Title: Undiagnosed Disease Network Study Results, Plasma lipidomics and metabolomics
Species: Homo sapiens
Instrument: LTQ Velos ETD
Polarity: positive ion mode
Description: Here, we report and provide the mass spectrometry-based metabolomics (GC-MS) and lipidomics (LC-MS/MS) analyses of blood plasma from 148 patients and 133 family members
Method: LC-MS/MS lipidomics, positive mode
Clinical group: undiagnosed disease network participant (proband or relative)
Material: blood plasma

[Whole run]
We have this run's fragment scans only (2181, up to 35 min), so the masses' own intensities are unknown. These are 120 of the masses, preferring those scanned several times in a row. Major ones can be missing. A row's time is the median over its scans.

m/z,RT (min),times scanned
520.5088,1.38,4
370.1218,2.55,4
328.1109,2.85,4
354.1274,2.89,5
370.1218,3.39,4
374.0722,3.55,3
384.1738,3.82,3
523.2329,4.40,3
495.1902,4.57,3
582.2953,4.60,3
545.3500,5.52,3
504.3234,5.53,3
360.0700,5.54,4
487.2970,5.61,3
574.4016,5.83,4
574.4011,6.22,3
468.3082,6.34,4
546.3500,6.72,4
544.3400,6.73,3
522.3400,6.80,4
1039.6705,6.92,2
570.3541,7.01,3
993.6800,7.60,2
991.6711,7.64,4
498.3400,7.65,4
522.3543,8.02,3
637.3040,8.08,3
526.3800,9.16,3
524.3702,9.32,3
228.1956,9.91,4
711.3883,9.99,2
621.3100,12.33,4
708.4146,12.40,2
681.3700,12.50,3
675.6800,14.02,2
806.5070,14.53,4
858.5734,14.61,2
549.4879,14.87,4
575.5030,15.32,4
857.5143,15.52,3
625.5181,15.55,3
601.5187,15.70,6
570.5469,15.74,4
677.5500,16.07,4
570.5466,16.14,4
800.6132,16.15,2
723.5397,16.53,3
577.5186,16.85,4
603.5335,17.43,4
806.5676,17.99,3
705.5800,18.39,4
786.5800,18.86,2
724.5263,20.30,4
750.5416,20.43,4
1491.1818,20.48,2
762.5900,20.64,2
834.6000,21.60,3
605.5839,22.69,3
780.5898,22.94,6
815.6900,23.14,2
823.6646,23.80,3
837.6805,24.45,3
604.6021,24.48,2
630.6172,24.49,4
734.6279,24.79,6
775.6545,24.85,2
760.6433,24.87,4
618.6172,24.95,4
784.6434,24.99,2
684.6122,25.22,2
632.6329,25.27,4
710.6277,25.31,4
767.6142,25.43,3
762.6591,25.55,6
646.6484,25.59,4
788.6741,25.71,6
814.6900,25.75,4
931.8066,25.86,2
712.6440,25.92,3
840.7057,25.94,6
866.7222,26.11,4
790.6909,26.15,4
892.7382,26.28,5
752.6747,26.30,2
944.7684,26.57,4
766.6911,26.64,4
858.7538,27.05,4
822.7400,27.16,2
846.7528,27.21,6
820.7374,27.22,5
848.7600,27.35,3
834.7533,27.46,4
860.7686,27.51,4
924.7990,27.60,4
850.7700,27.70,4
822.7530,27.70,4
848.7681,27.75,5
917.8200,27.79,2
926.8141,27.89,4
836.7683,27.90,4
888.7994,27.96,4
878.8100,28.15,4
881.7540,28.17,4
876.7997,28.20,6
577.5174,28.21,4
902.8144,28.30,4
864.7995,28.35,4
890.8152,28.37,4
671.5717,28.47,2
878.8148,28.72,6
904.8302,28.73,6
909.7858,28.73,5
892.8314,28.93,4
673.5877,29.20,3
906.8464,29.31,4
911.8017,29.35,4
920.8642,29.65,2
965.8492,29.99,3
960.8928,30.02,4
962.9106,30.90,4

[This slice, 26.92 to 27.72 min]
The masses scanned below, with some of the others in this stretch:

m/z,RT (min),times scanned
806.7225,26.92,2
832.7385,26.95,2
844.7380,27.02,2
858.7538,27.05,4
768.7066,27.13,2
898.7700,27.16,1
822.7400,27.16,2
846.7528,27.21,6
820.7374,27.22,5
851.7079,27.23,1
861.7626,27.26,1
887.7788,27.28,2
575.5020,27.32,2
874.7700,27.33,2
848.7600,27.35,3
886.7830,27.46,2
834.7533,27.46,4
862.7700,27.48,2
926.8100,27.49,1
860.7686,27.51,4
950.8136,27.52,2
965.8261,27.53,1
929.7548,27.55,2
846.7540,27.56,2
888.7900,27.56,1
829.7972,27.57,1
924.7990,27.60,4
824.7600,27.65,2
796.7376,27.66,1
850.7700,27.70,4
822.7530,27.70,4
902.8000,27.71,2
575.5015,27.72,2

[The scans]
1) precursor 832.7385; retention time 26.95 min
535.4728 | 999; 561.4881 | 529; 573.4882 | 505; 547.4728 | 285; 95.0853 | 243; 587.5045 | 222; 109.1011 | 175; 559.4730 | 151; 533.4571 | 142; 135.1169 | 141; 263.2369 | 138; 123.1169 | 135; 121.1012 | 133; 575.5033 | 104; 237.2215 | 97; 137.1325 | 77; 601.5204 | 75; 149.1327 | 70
[M+NH4]+ of TG 49:3, C52H94O6 (rule-based lipid annotation).
Assigned peaks: 95.0853 C7H11+; 109.1011 C8H13+; 121.1012 C9H13+; 123.1169 C9H15+; 135.1169 C10H15+; 137.1325 C10H17+; 149.1327 C11H17+; 237.2215 C16H29O+; 263.2369 C18H31O+; 533.4571 C34H61O4+; 535.4728 C34H63O4+; 547.4728 C35H63O4+; 559.4730 C36H63O4+; 561.4881 C36H65O4+; 573.4882 C37H65O4+; 575.5033 C37H67O4+; 587.5045 C38H67O4+; 601.5204 C39H69O4+

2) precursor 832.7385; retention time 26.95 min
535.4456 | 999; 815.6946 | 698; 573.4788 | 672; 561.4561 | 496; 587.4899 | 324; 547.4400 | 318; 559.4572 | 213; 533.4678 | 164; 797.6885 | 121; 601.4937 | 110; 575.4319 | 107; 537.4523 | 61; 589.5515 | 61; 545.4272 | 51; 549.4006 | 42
Tentative composition C52H98NO6+.

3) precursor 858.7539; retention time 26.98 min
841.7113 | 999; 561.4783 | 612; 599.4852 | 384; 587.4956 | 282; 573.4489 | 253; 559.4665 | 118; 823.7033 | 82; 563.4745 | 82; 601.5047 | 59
Tentative composition C54H100NO6+.

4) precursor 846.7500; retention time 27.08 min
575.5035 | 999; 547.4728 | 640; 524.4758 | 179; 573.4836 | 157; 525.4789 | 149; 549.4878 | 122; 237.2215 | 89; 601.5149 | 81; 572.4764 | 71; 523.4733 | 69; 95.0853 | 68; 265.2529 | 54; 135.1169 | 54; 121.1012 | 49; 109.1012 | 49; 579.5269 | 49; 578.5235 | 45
[M+NH4]+ of TG 50:3, C53H96O6 (rule-based lipid annotation).
Assigned peaks: 95.0853 C7H11+; 109.1012 C8H13+; 121.1012 C9H13+; 135.1169 C10H15+; 237.2215 C16H29O+; 265.2529 C18H33O+; 523.4733 C33H63O4+; 547.4728 C35H63O4+; 549.4878 C35H65O4+; 575.5035 C37H67O4+

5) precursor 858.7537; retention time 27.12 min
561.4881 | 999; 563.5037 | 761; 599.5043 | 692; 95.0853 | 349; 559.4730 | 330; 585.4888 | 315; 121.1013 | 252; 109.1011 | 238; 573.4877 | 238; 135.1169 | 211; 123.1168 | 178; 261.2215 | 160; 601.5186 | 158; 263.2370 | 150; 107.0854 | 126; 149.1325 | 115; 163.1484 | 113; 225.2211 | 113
Level 3: TG 51:4 | C54H96O6 | [M+NH4]+. Sum composition; the individual chains are not resolved.
Assigned peaks: 95.0853 C7H11+; 107.0854 C8H11+; 109.1011 C8H13+; 121.1013 C9H13+; 123.1168 C9H15+; 135.1169 C10H15+; 149.1325 C11H17+; 163.1484 C12H19+; 225.2211 C15H29O+; 261.2215 C18H29O+; 263.2370 C18H31O+; 559.4730 C36H63O4+; 561.4881 C36H65O4+; 563.5037 C36H67O4+; 573.4877 C37H65O4+; 585.4888 C38H65O4+; 599.5043 C39H67O4+; 601.5186 C39H69O4+

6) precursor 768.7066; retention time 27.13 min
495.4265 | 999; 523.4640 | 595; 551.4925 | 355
Composition C47H94NO6+; not identified further. Confidence 0.99. Likely class: Glycerolipids.

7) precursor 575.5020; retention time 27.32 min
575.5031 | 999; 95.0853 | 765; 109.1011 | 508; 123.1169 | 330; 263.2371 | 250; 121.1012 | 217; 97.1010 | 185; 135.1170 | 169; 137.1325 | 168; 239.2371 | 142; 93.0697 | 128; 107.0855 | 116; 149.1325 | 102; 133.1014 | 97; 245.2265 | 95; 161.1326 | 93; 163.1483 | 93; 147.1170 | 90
Composition C37H67O4+; not identified further. Confidence 0.99. Likely class: Glycerolipids.
Assigned peaks: 93.0697 C7H9+; 95.0853 C7H11+; 97.1010 C7H13+; 107.0855 C8H11+; 109.1011 C8H13+; 121.1012 C9H13+; 123.1169 C9H15+; 133.1014 C10H13+; 135.1170 C10H15+; 137.1325 C10H17+; 147.1170 C11H15+; 149.1325 C11H17+; 161.1326 C12H17+; 163.1483 C12H19+; 239.2371 C16H31O+; 245.2265 C18H29+; 263.2371 C18H31O+; 575.5031 C37H67O4+ precursor

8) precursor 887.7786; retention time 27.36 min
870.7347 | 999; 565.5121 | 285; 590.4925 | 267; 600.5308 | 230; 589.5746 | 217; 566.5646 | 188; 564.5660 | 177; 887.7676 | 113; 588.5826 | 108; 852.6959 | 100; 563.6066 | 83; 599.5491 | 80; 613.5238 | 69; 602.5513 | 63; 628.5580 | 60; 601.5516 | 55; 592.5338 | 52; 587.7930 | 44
Tentative composition C55H103N2O6+. This ion alone may not settle the call.

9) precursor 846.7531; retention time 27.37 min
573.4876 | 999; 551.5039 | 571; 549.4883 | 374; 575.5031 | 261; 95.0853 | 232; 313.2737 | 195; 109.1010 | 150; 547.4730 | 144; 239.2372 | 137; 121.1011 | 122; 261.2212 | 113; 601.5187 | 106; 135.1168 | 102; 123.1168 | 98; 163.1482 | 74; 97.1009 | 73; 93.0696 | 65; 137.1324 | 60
Lipid: TG 50:3 (C53H96O6, [M+NH4]+).
Assigned peaks: 93.0696 C7H9+; 95.0853 C7H11+; 97.1009 C7H13+; 109.1010 C8H13+; 121.1011 C9H13+; 123.1168 C9H15+; 135.1168 C10H15+; 137.1324 C10H17+; 163.1482 C12H19+; 239.2372 C16H31O+; 261.2212 C18H29O+; 313.2737 C19H37O3+; 547.4730 C35H63O4+; 549.4883 C35H65O4+; 551.5039 C35H67O4+; 573.4876 C37H65O4+; 575.5031 C37H67O4+; 601.5187 C39H69O4+

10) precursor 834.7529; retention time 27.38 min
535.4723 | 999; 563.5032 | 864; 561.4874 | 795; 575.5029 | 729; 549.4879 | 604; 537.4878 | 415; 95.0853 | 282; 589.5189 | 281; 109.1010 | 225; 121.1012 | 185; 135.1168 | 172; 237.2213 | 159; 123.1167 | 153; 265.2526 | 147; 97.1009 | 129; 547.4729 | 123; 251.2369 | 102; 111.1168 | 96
[M+NH4]+ of TG 49:2, C52H96O6 (rule-based lipid annotation).
Assigned peaks: 95.0853 C7H11+; 97.1009 C7H13+; 109.1010 C8H13+; 111.1168 C8H15+; 121.1012 C9H13+; 123.1167 C9H15+; 135.1168 C10H15+; 237.2213 C16H29O+; 251.2369 C17H31O+; 265.2526 C18H33O+; 535.4723 C34H63O4+; 537.4878 C34H65O4+; 547.4729 C35H63O4+; 549.4879 C35H65O4+; 561.4874 C36H65O4+; 563.5032 C36H67O4+; 575.5029 C37H67O4+; 589.5189 C38H69O4+

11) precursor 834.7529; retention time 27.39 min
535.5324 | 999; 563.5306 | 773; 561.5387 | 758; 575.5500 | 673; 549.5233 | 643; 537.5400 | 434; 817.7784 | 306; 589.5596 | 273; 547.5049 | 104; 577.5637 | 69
Composition C52H100NO6+; not identified further. This scan alone may not settle the call.

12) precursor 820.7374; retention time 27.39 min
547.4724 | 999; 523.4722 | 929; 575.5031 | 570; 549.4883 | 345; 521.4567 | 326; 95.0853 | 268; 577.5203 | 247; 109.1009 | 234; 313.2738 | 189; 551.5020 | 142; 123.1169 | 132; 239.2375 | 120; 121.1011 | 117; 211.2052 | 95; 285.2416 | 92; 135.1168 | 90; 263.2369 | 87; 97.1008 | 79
Level 3: TG 48:2 | C51H94O6 | [M+NH4]+.
Assigned peaks: 95.0853 C7H11+; 97.1008 C7H13+; 109.1009 C8H13+; 121.1011 C9H13+; 123.1169 C9H15+; 135.1168 C10H15+; 211.2052 C14H27O+; 239.2375 C16H31O+; 263.2369 C18H31O+; 285.2416 C17H33O3+; 313.2738 C19H37O3+; 521.4567 C33H61O4+; 523.4722 C33H63O4+; 547.4724 C35H63O4+; 549.4883 C35H65O4+; 551.5020 C35H67O4+; 575.5031 C37H67O4+; 577.5203 C37H69O4+

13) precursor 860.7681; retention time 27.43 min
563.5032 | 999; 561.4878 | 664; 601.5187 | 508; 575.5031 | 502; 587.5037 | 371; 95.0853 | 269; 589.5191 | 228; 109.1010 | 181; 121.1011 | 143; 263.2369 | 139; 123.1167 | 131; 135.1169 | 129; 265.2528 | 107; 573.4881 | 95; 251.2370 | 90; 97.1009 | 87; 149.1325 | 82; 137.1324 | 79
[M+NH4]+ of TG 51:3, C54H98O6 (rule-based lipid annotation).
Assigned peaks: 95.0853 C7H11+; 97.1009 C7H13+; 109.1010 C8H13+; 121.1011 C9H13+; 123.1167 C9H15+; 135.1169 C10H15+; 137.1324 C10H17+; 149.1325 C11H17+; 251.2370 C17H31O+; 263.2369 C18H31O+; 265.2528 C18H33O+; 561.4878 C36H65O4+; 563.5032 C36H67O4+; 573.4881 C37H65O4+; 575.5031 C37H67O4+; 587.5037 C38H67O4+; 589.5191 C38H69O4+; 601.5187 C39H69O4+

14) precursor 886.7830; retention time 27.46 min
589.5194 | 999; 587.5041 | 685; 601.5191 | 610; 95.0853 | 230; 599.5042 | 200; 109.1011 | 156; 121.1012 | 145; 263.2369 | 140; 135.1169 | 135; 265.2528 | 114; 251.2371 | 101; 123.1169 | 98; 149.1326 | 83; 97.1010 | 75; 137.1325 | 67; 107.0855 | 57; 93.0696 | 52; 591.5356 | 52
Level 3: TG 53:4 | C56H100O6 | [M+NH4]+. Only the total of carbons and double bonds is known.
Assigned peaks: 93.0696 C7H9+; 95.0853 C7H11+; 97.1010 C7H13+; 107.0855 C8H11+; 109.1011 C8H13+; 121.1012 C9H13+; 123.1169 C9H15+; 135.1169 C10H15+; 137.1325 C10H17+; 149.1326 C11H17+; 251.2371 C17H31O+; 263.2369 C18H31O+; 265.2528 C18H33O+; 587.5041 C38H67O4+; 589.5194 C38H69O4+; 591.5356 C38H71O4+; 599.5042 C39H67O4+; 601.5191 C39H69O4+

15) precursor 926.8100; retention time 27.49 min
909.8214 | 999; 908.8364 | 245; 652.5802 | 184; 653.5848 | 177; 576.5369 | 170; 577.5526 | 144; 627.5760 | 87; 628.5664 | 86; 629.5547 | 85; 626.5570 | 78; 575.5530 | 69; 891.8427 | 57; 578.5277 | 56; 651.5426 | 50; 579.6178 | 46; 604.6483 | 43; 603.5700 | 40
Tentative composition C59H106NO6+. The selected precursor is its M+2 isotope peak.

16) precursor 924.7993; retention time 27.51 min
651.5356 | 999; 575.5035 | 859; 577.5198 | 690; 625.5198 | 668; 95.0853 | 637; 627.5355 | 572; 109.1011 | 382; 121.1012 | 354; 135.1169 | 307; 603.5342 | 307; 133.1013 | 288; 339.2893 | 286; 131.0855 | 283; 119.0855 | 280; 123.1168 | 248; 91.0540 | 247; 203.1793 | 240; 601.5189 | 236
Lipid: TG 56:6 (C59H102O6, [M+NH4]+).
Assigned peaks: 91.0540 C7H7+; 95.0853 C7H11+; 109.1011 C8H13+; 119.0855 C9H11+; 121.1012 C9H13+; 123.1168 C9H15+; 131.0855 C10H11+; 133.1013 C10H13+; 135.1169 C10H15+; 203.1793 C15H23+; 339.2893 C21H39O3+; 575.5035 C37H67O4+; 577.5198 C37H69O4+; 601.5189 C39H69O4+; 603.5342 C39H71O4+; 625.5198 C41H69O4+; 627.5355 C41H71O4+; 651.5356 C43H71O4+

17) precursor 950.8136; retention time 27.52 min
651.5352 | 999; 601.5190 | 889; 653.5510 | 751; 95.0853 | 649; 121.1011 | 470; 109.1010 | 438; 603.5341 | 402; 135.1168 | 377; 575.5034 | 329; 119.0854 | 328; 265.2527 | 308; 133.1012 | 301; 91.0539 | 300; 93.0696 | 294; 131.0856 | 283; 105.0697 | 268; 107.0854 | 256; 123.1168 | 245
Lipid: TG 58:7 (C61H104O6, [M+NH4]+).
Assigned peaks: 91.0539 C7H7+; 93.0696 C7H9+; 95.0853 C7H11+; 105.0697 C8H9+; 107.0854 C8H11+; 109.1010 C8H13+; 119.0854 C9H11+; 121.1011 C9H13+; 123.1168 C9H15+; 131.0856 C10H11+; 133.1012 C10H13+; 135.1168 C10H15+; 265.2527 C18H33O+; 575.5034 C37H67O4+; 601.5190 C39H69O4+; 603.5341 C39H71O4+; 651.5352 C43H71O4+; 653.5510 C43H73O4+

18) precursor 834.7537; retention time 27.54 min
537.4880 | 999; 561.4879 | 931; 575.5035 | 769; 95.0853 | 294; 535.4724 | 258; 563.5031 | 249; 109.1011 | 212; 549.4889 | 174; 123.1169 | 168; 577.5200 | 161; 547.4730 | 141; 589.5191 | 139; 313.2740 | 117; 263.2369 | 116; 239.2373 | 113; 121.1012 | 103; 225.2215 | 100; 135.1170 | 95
[M+NH4]+ of TG 49:2, C52H96O6 (rule-based lipid annotation).
Assigned peaks: 95.0853 C7H11+; 109.1011 C8H13+; 121.1012 C9H13+; 123.1169 C9H15+; 135.1170 C10H15+; 225.2215 C15H29O+; 239.2373 C16H31O+; 263.2369 C18H31O+; 313.2740 C19H37O3+; 535.4724 C34H63O4+; 537.4880 C34H65O4+; 547.4730 C35H63O4+; 549.4889 C35H65O4+; 561.4879 C36H65O4+; 563.5031 C36H67O4+; 575.5035 C37H67O4+; 577.5200 C37H69O4+; 589.5191 C38H69O4+

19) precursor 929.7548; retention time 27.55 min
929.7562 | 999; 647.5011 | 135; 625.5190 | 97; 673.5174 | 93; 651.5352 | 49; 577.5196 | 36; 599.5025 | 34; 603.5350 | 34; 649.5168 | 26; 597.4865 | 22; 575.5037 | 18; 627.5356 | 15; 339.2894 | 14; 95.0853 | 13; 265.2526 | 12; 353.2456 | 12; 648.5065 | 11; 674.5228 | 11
Comes out with scan 16, and together they fit one molecule, C59H102O6, as [M+NH4]+ there and [M+Na]+ here. The ion is then C59H102NaO6+.
Assigned peaks: 95.0853 C7H11+; 265.2526 C18H33O+; 339.2894 C21H39O3+; 353.2456 C22H34NaO2+; 575.5037 C37H67O4+; 577.5196 C37H69O4+; 603.5350 C39H71O4+; 627.5356 C41H71O4+; 651.5352 C43H71O4+; 673.5174 C43H70NaO4+; 929.7562 C59H102NaO6+ precursor

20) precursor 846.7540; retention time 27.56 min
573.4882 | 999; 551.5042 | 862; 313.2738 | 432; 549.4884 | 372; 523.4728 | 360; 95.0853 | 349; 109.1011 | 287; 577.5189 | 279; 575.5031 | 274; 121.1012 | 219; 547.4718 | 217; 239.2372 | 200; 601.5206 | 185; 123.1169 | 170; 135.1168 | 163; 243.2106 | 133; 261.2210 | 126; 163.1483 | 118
Lipid: TG 50:3 (C53H96O6, [M+NH4]+).
Assigned peaks: 95.0853 C7H11+; 109.1011 C8H13+; 121.1012 C9H13+; 123.1169 C9H15+; 135.1168 C10H15+; 163.1483 C12H19+; 239.2372 C16H31O+; 243.2106 C18H27+; 261.2210 C18H29O+; 313.2738 C19H37O3+; 523.4728 C33H63O4+; 547.4718 C35H63O4+; 549.4884 C35H65O4+; 551.5042 C35H67O4+; 573.4882 C37H65O4+; 575.5031 C37H67O4+; 577.5189 C37H69O4+; 601.5206 C39H69O4+

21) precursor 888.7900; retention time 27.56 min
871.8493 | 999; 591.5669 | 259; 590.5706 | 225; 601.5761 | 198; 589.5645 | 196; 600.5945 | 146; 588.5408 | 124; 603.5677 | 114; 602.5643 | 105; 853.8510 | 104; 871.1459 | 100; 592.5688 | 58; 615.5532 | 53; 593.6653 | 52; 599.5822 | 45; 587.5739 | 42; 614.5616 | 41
Tentative composition C56H104NO6+. The selected precursor is its M+2 isotope peak.

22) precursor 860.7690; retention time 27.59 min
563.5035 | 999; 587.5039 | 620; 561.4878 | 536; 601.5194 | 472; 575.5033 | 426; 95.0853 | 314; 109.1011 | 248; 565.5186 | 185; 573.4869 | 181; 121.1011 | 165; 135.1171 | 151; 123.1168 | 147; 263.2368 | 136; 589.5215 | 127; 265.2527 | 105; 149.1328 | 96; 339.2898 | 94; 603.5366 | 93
Lipid: TG 51:3 (C54H98O6, [M+NH4]+).
Assigned peaks: 95.0853 C7H11+; 109.1011 C8H13+; 121.1011 C9H13+; 123.1168 C9H15+; 135.1171 C10H15+; 149.1328 C11H17+; 263.2368 C18H31O+; 265.2527 C18H33O+; 339.2898 C21H39O3+; 561.4878 C36H65O4+; 563.5035 C36H67O4+; 565.5186 C36H69O4+; 573.4869 C37H65O4+; 575.5033 C37H67O4+; 587.5039 C38H67O4+; 589.5215 C38H69O4+; 601.5194 C39H69O4+; 603.5366 C39H71O4+

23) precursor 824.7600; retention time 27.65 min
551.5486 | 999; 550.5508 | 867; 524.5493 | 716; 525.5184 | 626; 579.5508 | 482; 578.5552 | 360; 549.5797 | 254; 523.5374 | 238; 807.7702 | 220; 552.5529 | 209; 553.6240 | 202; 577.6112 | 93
Tentative composition C51H100NO6+. The selected precursor is its M+2 isotope peak.

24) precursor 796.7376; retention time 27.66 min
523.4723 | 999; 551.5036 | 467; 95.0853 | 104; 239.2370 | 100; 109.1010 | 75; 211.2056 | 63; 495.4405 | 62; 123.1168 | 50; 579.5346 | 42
Lipid: TG 46:0 (C49H94O6, [M+NH4]+).
Assigned peaks: 95.0853 C7H11+; 109.1010 C8H13+; 123.1168 C9H15+; 211.2056 C14H27O+; 239.2370 C16H31O+; 495.4405 C31H59O4+; 523.4723 C33H63O4+; 551.5036 C35H67O4+; 579.5346 C37H71O4+

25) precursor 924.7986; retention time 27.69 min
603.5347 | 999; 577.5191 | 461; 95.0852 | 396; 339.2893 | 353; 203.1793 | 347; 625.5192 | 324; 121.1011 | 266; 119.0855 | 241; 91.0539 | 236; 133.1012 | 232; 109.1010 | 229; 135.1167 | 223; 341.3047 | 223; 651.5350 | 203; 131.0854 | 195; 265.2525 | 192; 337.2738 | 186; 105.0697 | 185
Level 3: TG 56:6 | C59H102O6 | [M+NH4]+. Sum composition; the individual chains are not resolved.
Assigned peaks: 91.0539 C7H7+; 95.0852 C7H11+; 105.0697 C8H9+; 109.1010 C8H13+; 119.0855 C9H11+; 121.1011 C9H13+; 131.0854 C10H11+; 133.1012 C10H13+; 135.1167 C10H15+; 203.1793 C15H23+; 265.2525 C18H33O+; 337.2738 C21H37O3+; 339.2893 C21H39O3+; 341.3047 C21H41O3+; 577.5191 C37H69O4+; 603.5347 C39H71O4+; 625.5192 C41H69O4+; 651.5350 C43H71O4+

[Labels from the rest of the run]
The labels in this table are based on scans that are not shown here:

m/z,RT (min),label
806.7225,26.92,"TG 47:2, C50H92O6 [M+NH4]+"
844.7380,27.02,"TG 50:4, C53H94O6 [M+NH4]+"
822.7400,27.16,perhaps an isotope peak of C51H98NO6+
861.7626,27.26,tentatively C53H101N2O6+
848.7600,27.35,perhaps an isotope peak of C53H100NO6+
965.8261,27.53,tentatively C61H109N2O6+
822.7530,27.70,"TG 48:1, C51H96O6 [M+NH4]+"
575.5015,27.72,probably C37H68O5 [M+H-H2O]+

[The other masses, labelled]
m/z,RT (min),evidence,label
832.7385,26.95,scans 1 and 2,"TG 49:3, C52H94O6 [M+NH4]+"
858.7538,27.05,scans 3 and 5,"TG 51:4, C54H96O6 [M+NH4]+"
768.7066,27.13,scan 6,C47H94NO6+
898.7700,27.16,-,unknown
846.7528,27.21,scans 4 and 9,"TG 50:3, C53H96O6 [M+NH4]+"
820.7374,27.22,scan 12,"TG 48:2, C51H94O6 [M+NH4]+"
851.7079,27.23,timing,probably [M+Na]+ of the molecule that gives 846.7528 (TG 50:3)
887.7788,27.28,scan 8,tentatively C55H103N2O6+
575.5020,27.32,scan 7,C37H67O4+
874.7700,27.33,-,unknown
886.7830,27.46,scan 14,"TG 53:4, C56H100O6 [M+NH4]+"
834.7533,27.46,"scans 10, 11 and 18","TG 49:2, C52H96O6 [M+NH4]+"
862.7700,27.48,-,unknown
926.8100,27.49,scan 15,perhaps an isotope peak of C59H106NO6+
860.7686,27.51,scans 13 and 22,"TG 51:3, C54H98O6 [M+NH4]+"
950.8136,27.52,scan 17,"TG 58:7, C61H104O6 [M+NH4]+"
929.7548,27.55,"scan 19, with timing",probably [M+Na]+ of the molecule that gives 924.7990 (TG 56:6)
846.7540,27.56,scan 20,"TG 50:3, C53H96O6 [M+NH4]+"
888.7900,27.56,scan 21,perhaps an isotope peak of C56H104NO6+
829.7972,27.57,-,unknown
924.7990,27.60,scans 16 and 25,"TG 56:6, C59H102O6 [M+NH4]+"
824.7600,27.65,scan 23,perhaps an isotope peak of C51H100NO6+
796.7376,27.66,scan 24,"TG 46:0, C49H94O6 [M+NH4]+"
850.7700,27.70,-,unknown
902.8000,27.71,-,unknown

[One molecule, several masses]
- At 27.21 min, 2 masses probably come from one molecule, TG 50:3 (C53H96O6): 846.7528 [M+NH4]+ and 851.7079 [M+Na]+.
- At 27.60 min, 2 masses probably come from one molecule, TG 56:6 (C59H102O6): 924.7990 [M+NH4]+ and 929.7548 [M+Na]+.